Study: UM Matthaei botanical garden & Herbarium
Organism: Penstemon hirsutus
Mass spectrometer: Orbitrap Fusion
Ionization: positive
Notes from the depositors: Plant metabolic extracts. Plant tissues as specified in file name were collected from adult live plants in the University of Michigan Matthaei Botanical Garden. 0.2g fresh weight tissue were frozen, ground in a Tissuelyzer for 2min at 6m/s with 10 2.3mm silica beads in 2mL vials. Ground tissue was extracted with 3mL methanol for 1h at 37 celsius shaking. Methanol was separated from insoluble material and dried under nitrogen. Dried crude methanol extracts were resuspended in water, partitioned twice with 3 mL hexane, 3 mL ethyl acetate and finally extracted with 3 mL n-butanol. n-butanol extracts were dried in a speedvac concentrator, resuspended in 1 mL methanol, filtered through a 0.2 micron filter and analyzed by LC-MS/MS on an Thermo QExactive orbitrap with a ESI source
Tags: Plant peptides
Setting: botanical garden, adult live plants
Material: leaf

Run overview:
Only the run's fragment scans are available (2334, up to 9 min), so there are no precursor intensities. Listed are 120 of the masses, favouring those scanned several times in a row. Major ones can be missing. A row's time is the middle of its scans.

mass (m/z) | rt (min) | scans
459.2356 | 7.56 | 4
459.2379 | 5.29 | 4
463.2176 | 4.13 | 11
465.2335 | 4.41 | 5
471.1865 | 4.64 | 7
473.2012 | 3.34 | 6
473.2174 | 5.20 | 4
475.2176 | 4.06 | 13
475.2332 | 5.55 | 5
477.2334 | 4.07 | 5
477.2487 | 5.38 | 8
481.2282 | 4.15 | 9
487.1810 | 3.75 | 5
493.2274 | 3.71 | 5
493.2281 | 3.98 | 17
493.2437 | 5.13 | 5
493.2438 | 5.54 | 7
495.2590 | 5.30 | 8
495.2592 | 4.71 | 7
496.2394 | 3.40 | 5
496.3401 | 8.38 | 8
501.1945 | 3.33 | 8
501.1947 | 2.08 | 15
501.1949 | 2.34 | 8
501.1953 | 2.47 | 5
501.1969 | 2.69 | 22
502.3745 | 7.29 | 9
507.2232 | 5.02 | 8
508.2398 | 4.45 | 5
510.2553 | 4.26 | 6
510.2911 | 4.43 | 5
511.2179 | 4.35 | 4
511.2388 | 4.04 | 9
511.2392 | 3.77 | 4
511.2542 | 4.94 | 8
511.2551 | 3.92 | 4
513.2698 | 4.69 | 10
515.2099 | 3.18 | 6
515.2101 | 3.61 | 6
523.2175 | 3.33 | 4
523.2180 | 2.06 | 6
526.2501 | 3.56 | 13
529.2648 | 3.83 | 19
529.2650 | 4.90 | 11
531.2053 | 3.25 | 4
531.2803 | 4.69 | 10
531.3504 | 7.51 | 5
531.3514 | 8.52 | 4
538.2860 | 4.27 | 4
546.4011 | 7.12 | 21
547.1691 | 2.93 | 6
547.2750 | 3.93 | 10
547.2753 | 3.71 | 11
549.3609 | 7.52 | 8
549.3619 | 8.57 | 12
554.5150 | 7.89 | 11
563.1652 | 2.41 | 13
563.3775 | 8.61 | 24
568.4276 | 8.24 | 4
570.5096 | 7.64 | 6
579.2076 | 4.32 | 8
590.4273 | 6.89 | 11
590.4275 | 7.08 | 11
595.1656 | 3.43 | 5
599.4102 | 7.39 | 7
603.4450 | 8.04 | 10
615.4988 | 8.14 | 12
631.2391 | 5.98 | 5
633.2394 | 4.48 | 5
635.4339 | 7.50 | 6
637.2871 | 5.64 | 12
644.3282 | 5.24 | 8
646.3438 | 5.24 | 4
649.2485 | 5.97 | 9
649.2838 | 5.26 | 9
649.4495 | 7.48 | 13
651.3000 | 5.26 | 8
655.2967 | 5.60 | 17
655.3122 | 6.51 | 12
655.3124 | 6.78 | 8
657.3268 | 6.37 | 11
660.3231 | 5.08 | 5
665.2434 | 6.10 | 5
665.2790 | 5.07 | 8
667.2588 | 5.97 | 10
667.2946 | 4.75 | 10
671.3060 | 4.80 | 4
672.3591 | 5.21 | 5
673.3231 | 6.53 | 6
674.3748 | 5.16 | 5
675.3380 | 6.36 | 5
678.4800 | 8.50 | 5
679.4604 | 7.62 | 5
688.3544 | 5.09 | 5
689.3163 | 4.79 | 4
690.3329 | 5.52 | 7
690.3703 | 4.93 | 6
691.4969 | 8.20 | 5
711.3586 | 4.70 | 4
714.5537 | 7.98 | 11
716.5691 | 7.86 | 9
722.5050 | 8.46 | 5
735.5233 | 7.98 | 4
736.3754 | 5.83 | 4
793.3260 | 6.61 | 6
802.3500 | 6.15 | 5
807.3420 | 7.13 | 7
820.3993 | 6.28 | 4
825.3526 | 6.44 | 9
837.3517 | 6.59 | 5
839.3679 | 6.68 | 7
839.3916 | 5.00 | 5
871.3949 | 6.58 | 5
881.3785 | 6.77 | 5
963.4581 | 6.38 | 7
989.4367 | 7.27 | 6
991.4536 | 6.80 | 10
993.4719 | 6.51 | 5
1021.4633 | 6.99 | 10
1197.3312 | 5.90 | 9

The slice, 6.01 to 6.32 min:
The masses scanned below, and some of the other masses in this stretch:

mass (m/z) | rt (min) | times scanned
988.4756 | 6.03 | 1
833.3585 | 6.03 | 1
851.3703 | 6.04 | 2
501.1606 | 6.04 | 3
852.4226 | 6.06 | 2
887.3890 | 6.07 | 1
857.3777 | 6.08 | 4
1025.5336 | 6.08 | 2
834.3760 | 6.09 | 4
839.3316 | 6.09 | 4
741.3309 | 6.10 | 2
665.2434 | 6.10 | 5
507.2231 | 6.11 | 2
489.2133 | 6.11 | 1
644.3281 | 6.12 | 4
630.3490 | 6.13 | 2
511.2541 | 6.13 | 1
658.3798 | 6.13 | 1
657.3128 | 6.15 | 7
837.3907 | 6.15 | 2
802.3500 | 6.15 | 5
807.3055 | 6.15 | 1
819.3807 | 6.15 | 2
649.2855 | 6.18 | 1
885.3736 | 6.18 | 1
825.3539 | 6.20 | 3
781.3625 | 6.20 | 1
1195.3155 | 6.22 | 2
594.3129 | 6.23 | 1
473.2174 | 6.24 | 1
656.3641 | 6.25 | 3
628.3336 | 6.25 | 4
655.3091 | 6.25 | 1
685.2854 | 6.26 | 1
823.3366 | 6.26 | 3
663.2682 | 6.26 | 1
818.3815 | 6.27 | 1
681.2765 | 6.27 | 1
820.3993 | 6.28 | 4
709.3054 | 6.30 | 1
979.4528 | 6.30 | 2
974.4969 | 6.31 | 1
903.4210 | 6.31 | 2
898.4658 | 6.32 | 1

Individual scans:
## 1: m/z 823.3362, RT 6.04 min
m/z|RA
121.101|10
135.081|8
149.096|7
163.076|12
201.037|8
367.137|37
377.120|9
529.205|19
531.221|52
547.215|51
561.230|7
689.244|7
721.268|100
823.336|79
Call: Ion C38H56NaO18+, likely [M+Na]+ of C38H56O18; structure open.
Peak formulas, by exact mass: m/z 201.037 C6H10NaO6+; m/z 367.137 C16H24NaO8+; m/z 377.120 C17H22NaO8+; m/z 561.230 C27H38NaO11+; m/z 689.244 C32H42NaO15+; m/z 823.336 C38H56NaO18+ precursor

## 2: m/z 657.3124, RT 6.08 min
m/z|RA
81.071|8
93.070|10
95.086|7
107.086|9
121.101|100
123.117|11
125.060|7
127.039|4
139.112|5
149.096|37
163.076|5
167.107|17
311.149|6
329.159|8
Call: The ion is C32H49O14+.
Peak formulas, by exact mass: m/z 81.071 C6H9+; m/z 93.070 C7H9+; m/z 95.086 C7H11+; m/z 107.086 C8H11+; m/z 123.117 C9H15+; m/z 125.060 C7H9O2+; m/z 139.112 C9H15O+; m/z 311.149 C16H23O6+; m/z 329.159 C16H25O7+

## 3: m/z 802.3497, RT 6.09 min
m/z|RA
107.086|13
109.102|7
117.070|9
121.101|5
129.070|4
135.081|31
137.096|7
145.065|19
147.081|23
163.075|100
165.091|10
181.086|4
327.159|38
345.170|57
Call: Ion formula probably C37H56NO18+.
Peak formulas, by exact mass: m/z 107.086 C8H11+; m/z 109.102 C8H13+; m/z 117.070 C9H9+; m/z 129.070 C10H9+; m/z 137.096 C9H13O+; m/z 145.065 C10H9O+; m/z 181.086 C10H13O3+; m/z 327.159 C20H23O4+; m/z 345.170 C20H25O5+

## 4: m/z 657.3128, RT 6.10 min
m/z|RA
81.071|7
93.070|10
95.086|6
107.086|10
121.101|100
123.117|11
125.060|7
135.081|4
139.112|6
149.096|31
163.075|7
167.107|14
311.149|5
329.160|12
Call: The ion is C32H49O14+.
Peak formulas, by exact mass: m/z 81.071 C6H9+; m/z 93.070 C7H9+; m/z 95.086 C7H11+; m/z 107.086 C8H11+; m/z 123.117 C9H15+; m/z 125.060 C7H9O2+; m/z 139.112 C9H15O+; m/z 311.149 C16H23O6+; m/z 329.160 C16H25O7+

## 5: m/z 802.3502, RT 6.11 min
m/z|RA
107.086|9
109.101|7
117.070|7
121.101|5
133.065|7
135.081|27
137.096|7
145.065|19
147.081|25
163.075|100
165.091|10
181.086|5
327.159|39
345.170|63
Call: Ion formula probably C37H56NO18+.
Peak formulas, by exact mass: m/z 107.086 C8H11+; m/z 109.101 C8H13+; m/z 117.070 C9H9+; m/z 133.065 C9H9O+; m/z 137.096 C9H13O+; m/z 145.065 C10H9O+; m/z 181.086 C10H13O3+; m/z 327.159 C20H23O4+; m/z 345.170 C20H25O5+

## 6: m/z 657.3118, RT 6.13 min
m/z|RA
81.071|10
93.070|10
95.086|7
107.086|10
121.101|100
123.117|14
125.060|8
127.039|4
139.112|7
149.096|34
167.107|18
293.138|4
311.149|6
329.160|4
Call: The ion is C32H49O14+.
Peak formulas, by exact mass: m/z 81.071 C6H9+; m/z 93.070 C7H9+; m/z 95.086 C7H11+; m/z 107.086 C8H11+; m/z 123.117 C9H15+; m/z 125.060 C7H9O2+; m/z 139.112 C9H15O+; m/z 311.149 C16H23O6+; m/z 329.160 C16H25O7+

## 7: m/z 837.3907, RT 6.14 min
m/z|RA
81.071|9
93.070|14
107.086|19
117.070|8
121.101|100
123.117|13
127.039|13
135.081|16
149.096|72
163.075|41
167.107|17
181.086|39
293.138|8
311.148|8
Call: Fragments with one fitting formula: 127.039 C6H7O3+, 123.117 C9H15+, 117.070 C9H9+, 107.086 C8H11+, 93.070 C7H9+, 81.071 C6H9+. No confident formula. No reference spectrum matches.

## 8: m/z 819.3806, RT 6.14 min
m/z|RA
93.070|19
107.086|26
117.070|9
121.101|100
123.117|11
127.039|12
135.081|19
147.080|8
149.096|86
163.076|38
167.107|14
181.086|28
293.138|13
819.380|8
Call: Fragments with one fitting formula: 127.039 C6H7O3+, 123.117 C9H15+, 117.070 C9H9+, 107.086 C8H11+, 93.070 C7H9+. No confident formula. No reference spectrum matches.

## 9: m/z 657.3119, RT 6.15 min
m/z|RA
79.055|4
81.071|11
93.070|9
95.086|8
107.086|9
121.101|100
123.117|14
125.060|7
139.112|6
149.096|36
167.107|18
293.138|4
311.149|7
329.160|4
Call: The ion is C32H49O14+.
Peak formulas, by exact mass: m/z 81.071 C6H9+; m/z 93.070 C7H9+; m/z 95.086 C7H11+; m/z 107.086 C8H11+; m/z 123.117 C9H15+; m/z 125.060 C7H9O2+; m/z 139.112 C9H15O+; m/z 293.138 C16H21O5+; m/z 311.149 C16H23O6+; m/z 329.160 C16H25O7+

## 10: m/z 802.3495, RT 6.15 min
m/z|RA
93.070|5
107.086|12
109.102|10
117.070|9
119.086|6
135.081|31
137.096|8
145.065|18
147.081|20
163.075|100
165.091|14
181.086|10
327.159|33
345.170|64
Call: Ion formula probably C37H56NO18+.
Peak formulas, by exact mass: m/z 93.070 C7H9+; m/z 107.086 C8H11+; m/z 109.102 C8H13+; m/z 117.070 C9H9+; m/z 119.086 C9H11+; m/z 137.096 C9H13O+; m/z 145.065 C10H9O+; m/z 181.086 C10H13O3+; m/z 327.159 C20H23O4+; m/z 345.170 C20H25O5+

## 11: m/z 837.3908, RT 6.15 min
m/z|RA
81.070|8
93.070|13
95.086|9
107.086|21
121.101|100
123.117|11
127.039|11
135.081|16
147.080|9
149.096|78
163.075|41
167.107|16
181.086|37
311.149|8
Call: Fragments with one fitting formula: 127.039 C6H7O3+, 123.117 C9H15+, 107.086 C8H11+, 95.086 C7H11+, 93.070 C7H9+, 81.070 C6H9+. No confident formula. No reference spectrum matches.

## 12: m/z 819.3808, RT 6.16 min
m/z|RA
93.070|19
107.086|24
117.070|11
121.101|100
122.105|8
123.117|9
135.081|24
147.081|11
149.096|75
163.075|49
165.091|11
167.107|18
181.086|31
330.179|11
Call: Fragments with one fitting formula: 123.117 C9H15+, 117.070 C9H9+, 107.086 C8H11+, 93.070 C7H9+. No confident formula. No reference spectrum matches.

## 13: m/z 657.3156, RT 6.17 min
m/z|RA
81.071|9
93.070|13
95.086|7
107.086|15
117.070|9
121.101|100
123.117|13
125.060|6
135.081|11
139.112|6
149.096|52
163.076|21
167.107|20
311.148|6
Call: The ion is C32H49O14+.
Peak formulas, by exact mass: m/z 81.071 C6H9+; m/z 93.070 C7H9+; m/z 95.086 C7H11+; m/z 107.086 C8H11+; m/z 117.070 C9H9+; m/z 123.117 C9H15+; m/z 125.060 C7H9O2+; m/z 139.112 C9H15O+; m/z 311.148 C16H23O6+

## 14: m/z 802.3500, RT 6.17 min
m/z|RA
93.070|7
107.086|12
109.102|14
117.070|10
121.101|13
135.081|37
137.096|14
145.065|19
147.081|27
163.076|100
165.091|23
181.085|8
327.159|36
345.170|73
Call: Ion formula probably C37H56NO18+.
Peak formulas, by exact mass: m/z 93.070 C7H9+; m/z 107.086 C8H11+; m/z 109.102 C8H13+; m/z 117.070 C9H9+; m/z 137.096 C9H13O+; m/z 145.065 C10H9O+; m/z 181.085 C10H13O3+; m/z 327.159 C20H23O4+; m/z 345.170 C20H25O5+

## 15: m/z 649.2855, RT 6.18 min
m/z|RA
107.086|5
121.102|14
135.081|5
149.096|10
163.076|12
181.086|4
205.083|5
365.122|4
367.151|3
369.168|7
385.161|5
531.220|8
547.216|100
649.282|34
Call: Tentative formulas, best first: C31H46NaO13+, score 0.09. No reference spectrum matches.

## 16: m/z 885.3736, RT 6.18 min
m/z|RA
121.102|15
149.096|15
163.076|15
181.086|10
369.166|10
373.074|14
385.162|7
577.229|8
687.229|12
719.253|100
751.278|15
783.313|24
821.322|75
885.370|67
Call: No confident formula. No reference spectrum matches.

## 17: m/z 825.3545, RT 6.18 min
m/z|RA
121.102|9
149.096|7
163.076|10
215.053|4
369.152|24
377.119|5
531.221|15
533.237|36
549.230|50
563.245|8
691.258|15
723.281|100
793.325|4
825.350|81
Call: Ion C38H58NaO18+, likely [M+Na]+ of C38H58O18; structure open.
Peak formulas, by exact mass: m/z 215.053 C7H12NaO6+; m/z 369.152 C16H26NaO8+; m/z 549.230 C26H38NaO11+; m/z 563.245 C27H40NaO11+; m/z 691.258 C32H44NaO15+; m/z 723.281 C33H48NaO16+; m/z 793.325 C37H54NaO17+ (loss of CH4O); m/z 825.350 C38H58NaO18+ precursor

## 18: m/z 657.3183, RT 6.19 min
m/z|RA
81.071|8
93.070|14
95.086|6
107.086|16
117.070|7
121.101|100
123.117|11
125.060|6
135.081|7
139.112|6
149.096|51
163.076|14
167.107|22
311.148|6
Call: Fragments with one fitting formula: 139.112 C9H15O+, 125.060 C7H9O2+, 123.117 C9H15+, 117.070 C9H9+, 107.086 C8H11+, 95.086 C7H11+, 93.070 C7H9+, 81.071 C6H9+. Tentative formulas, best first: C36H50O9P+, score 0.25; C25H53O19+, score 0.24; C26H49N4O15+, score 0.11. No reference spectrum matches.

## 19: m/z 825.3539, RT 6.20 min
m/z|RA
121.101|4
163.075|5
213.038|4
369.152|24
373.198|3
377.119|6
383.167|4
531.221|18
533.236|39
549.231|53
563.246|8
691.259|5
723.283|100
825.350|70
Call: Ion C38H58NaO18+, likely [M+Na]+ of C38H58O18; structure open.
Peak formulas, by exact mass: m/z 369.152 C16H26NaO8+; m/z 377.119 C26H17O3+; m/z 383.167 C17H28NaO8+; m/z 549.231 C26H38NaO11+; m/z 691.259 C32H44NaO15+; m/z 825.350 C38H58NaO18+ precursor

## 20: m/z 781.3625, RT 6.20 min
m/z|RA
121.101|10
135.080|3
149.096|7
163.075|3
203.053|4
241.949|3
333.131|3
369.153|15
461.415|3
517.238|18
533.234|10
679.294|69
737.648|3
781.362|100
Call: Ion formula probably C37H58NaO16+.
Peak formulas, by exact mass: m/z 203.053 C6H12NaO6+; m/z 333.131 C16H22NaO6+; m/z 533.234 C26H38NaO10+; m/z 781.362 C37H58NaO16+ precursor

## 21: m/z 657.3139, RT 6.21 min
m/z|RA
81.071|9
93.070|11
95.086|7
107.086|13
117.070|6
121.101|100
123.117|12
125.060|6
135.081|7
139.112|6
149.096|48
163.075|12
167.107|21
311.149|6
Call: The ion is C32H49O14+.
Peak formulas, by exact mass: m/z 81.071 C6H9+; m/z 93.070 C7H9+; m/z 95.086 C7H11+; m/z 107.086 C8H11+; m/z 117.070 C9H9+; m/z 123.117 C9H15+; m/z 125.060 C7H9O2+; m/z 139.112 C9H15O+; m/z 311.149 C16H23O6+

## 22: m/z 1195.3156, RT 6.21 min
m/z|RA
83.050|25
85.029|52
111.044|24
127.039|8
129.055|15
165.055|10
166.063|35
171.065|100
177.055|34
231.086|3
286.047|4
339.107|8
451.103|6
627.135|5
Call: Fragments with one fitting formula: 129.055 C6H9O3+, 127.039 C6H7O3+, 111.044 C6H7O2+, 85.029 C4H5O2+, 83.050 C5H7O+. No confident formula. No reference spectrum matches.

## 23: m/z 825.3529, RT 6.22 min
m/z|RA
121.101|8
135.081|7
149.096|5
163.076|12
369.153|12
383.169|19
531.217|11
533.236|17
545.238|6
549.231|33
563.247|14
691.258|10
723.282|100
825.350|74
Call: Ion C38H58NaO18+, likely [M+Na]+ of C38H58O18; structure open.
Peak formulas, by exact mass: m/z 533.236 C26H38NaO10+; m/z 691.258 C32H44NaO15+; m/z 723.282 C33H48NaO16+; m/z 825.350 C38H58NaO18+ precursor

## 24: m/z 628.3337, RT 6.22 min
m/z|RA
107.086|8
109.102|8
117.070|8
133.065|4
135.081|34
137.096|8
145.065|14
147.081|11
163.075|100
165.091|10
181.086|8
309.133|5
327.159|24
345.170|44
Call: Ion C31H50NO12+, likely [M+NH4]+ of C31H46O12; structure open.
Peak formulas, by exact mass: m/z 107.086 C8H11+; m/z 109.102 C8H13+; m/z 117.070 C9H9+; m/z 137.096 C9H13O+; m/z 145.065 C10H9O+; m/z 181.086 C10H13O3+; m/z 309.133 C16H21O6+; m/z 327.159 C20H23O4+; m/z 345.170 C20H25O5+

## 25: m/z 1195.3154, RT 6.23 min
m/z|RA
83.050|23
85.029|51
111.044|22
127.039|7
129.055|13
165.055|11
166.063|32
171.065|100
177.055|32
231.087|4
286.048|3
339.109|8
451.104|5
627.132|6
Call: Fragments with one fitting formula: 129.055 C6H9O3+, 127.039 C6H7O3+, 111.044 C6H7O2+, 85.029 C4H5O2+, 83.050 C5H7O+. No confident formula. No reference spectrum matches.

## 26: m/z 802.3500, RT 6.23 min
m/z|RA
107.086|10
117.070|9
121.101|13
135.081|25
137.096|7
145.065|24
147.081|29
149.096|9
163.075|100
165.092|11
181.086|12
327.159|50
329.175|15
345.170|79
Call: Ion formula probably C37H56NO18+.
Peak formulas, by exact mass: m/z 107.086 C8H11+; m/z 117.070 C9H9+; m/z 137.096 C9H13O+; m/z 145.065 C10H9O+; m/z 181.086 C10H13O3+; m/z 327.159 C20H23O4+; m/z 329.175 C20H25O4+; m/z 345.170 C20H25O5+

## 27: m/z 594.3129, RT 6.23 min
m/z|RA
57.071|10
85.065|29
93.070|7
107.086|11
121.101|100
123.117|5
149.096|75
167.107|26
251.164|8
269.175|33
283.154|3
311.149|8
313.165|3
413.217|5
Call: Ion formula probably C27H48NO13+.
Peak formulas, by exact mass: m/z 57.071 C4H9+; m/z 85.065 C5H9O+; m/z 93.070 C7H9+; m/z 107.086 C8H11+; m/z 123.117 C9H15+; m/z 251.164 C15H23O3+; m/z 269.175 C15H25O4+; m/z 311.149 C16H23O6+; m/z 413.217 C21H33O8+

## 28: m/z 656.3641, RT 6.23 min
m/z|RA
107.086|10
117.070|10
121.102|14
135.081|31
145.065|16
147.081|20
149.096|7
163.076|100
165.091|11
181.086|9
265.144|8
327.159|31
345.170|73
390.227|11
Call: Ion C33H54NO12+, likely [M+NH4]+ of C33H50O12; structure open.
Peak formulas, by exact mass: m/z 107.086 C8H11+; m/z 117.070 C9H9+; m/z 145.065 C10H9O+; m/z 181.086 C10H13O3+; m/z 265.144 C15H21O4+; m/z 327.159 C20H23O4+; m/z 345.170 C20H25O5+; m/z 390.227 C22H32NO5+

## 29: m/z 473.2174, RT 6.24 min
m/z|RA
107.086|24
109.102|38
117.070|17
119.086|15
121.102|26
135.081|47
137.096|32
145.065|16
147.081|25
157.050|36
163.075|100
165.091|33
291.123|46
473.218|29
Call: Ion formula probably C26H33O8+.
Peak formulas, by exact mass: m/z 107.086 C8H11+; m/z 109.102 C8H13+; m/z 117.070 C9H9+; m/z 119.086 C9H11+; m/z 137.096 C9H13O+; m/z 145.065 C10H9O+; m/z 157.050 C7H9O4+; m/z 291.123 C16H19O5+; m/z 473.218 C26H33O8+ precursor

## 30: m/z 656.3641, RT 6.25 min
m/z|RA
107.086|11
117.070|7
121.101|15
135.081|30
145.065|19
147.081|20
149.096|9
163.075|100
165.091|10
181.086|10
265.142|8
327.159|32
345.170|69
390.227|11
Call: Ion C33H54NO12+, likely [M+NH4]+ of C33H50O12; structure open.
Peak formulas, by exact mass: m/z 107.086 C8H11+; m/z 117.070 C9H9+; m/z 145.065 C10H9O+; m/z 181.086 C10H13O3+; m/z 265.142 C15H21O4+; m/z 327.159 C20H23O4+; m/z 345.170 C20H25O5+; m/z 390.227 C22H32NO5+

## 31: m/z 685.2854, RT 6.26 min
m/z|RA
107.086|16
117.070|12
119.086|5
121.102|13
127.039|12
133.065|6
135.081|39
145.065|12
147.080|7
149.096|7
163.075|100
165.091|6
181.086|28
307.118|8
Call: Tentative formulas, best first: C36H45O13+, score 0.67. The first would be C36H44O13 as [M+H]+. Assuming C36H45O13+: fragments: 307.118 C16H19O6+, 181.086 C10H13O3+, 145.065 C10H9O+, 133.065 C9H9O+, 127.039 C6H7O3+, 119.086 C9H11+, 117.070 C9H9+, 107.086 C8H11+. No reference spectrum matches.

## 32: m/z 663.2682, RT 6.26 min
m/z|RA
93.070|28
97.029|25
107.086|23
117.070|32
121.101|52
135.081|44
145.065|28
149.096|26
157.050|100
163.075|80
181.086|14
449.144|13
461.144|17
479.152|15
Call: Fragments with one fitting formula: 117.070 C9H9+, 107.086 C8H11+, 97.029 C5H5O2+, 93.070 C7H9+. No confident formula. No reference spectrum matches.

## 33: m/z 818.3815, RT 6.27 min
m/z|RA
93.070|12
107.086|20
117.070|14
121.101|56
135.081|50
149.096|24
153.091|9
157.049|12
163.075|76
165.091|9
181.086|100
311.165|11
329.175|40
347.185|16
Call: This mass peaks at the same time as that of scan 1, and together they fit one molecule, C38H56O18, as [M+Na]+ there and [M+NH4]+ here. The ion is then C38H60NO18+.
Peak formulas, by exact mass: m/z 93.070 C7H9+; m/z 107.086 C8H11+; m/z 117.070 C9H9+; m/z 153.091 C9H13O2+; m/z 157.049 C7H9O4+; m/z 181.086 C10H13O3+; m/z 311.165 C20H23O3+; m/z 329.175 C20H25O4+; m/z 347.185 C20H27O5+

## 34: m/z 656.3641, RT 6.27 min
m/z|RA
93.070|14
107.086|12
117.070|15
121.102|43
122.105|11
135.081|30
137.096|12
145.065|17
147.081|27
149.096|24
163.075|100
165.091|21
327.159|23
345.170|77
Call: Ion C33H54NO12+, likely [M+NH4]+ of C33H50O12; structure open.
Peak formulas, by exact mass: m/z 93.070 C7H9+; m/z 107.086 C8H11+; m/z 117.070 C9H9+; m/z 137.096 C9H13O+; m/z 145.065 C10H9O+; m/z 327.159 C20H23O4+; m/z 345.170 C20H25O5+

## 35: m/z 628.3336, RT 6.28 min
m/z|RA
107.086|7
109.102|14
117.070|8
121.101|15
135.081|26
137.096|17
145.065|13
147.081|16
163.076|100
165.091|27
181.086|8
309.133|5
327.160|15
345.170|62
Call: Ion C31H50NO12+, likely [M+NH4]+ of C31H46O12; structure open.
Peak formulas, by exact mass: m/z 107.086 C8H11+; m/z 109.102 C8H13+; m/z 117.070 C9H9+; m/z 137.096 C9H13O+; m/z 145.065 C10H9O+; m/z 181.086 C10H13O3+; m/z 309.133 C16H21O6+; m/z 327.160 C20H23O4+; m/z 345.170 C20H25O5+

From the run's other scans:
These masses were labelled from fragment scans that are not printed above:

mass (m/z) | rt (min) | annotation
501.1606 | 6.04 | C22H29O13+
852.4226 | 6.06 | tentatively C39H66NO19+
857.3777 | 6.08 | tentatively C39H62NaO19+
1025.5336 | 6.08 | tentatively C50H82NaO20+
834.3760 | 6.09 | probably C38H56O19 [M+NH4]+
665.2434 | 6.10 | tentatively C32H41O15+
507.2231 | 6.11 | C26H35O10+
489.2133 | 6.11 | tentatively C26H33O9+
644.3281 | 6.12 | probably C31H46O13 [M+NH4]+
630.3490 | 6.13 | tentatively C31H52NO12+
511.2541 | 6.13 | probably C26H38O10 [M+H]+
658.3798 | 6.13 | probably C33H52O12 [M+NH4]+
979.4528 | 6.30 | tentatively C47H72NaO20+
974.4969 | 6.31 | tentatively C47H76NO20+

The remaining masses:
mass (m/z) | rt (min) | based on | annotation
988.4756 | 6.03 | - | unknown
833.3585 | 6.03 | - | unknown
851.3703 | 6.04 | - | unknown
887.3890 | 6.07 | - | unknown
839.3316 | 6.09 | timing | probably [M+Na]+ of the molecule that gives 834.3760 (C38H56O19)
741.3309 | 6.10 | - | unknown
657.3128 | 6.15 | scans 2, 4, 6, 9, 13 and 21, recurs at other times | C32H49O14+ (perhaps background, or a peak's tail)
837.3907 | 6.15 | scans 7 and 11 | unknown
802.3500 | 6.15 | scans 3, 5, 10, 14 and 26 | tentatively C37H56NO18+
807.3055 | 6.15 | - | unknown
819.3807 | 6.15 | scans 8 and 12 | unknown
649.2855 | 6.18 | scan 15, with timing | probably [M+Na]+ of the molecule that gives 644.3281 (C31H46O13)
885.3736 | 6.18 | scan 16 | unknown
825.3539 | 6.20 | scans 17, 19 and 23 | probably C38H58O18 [M+Na]+
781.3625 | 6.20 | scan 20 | tentatively C37H58NaO16+
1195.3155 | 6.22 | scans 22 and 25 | unknown
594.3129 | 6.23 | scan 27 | tentatively C27H48NO13+
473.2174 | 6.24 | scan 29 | tentatively C26H33O8+
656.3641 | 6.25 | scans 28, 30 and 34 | probably C33H50O12 [M+NH4]+
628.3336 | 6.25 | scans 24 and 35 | probably C31H46O12 [M+NH4]+
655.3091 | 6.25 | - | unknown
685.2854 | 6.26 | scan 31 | unknown
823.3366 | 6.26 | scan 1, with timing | probably [M+Na]+ of the molecule that gives 818.3815 (C38H56O18)
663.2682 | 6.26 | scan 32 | unknown
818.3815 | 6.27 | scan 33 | probably C38H56O18 [M+NH4]+
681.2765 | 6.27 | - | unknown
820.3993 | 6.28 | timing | probably [M+NH4]+ of the molecule that gives 825.3539 (C38H58O18)
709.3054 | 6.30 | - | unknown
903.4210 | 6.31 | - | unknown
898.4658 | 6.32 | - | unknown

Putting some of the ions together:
- At 6.09 min, 2 masses probably come from one molecule, C38H56O19: 834.3760 [M+NH4]+ and 839.3316 [M+Na]+.
- At 6.12 min, 2 masses probably come from one molecule, C31H46O13: 644.3281 [M+NH4]+ and 649.2855 [M+Na]+.
- At 6.20 min, 2 masses probably come from one molecule, C38H58O18: 825.3539 [M+Na]+ and 820.3993 [M+NH4]+.
- At 6.27 min, 2 masses probably come from one molecule, C38H56O18: 818.3815 [M+NH4]+ and 823.3366 [M+Na]+.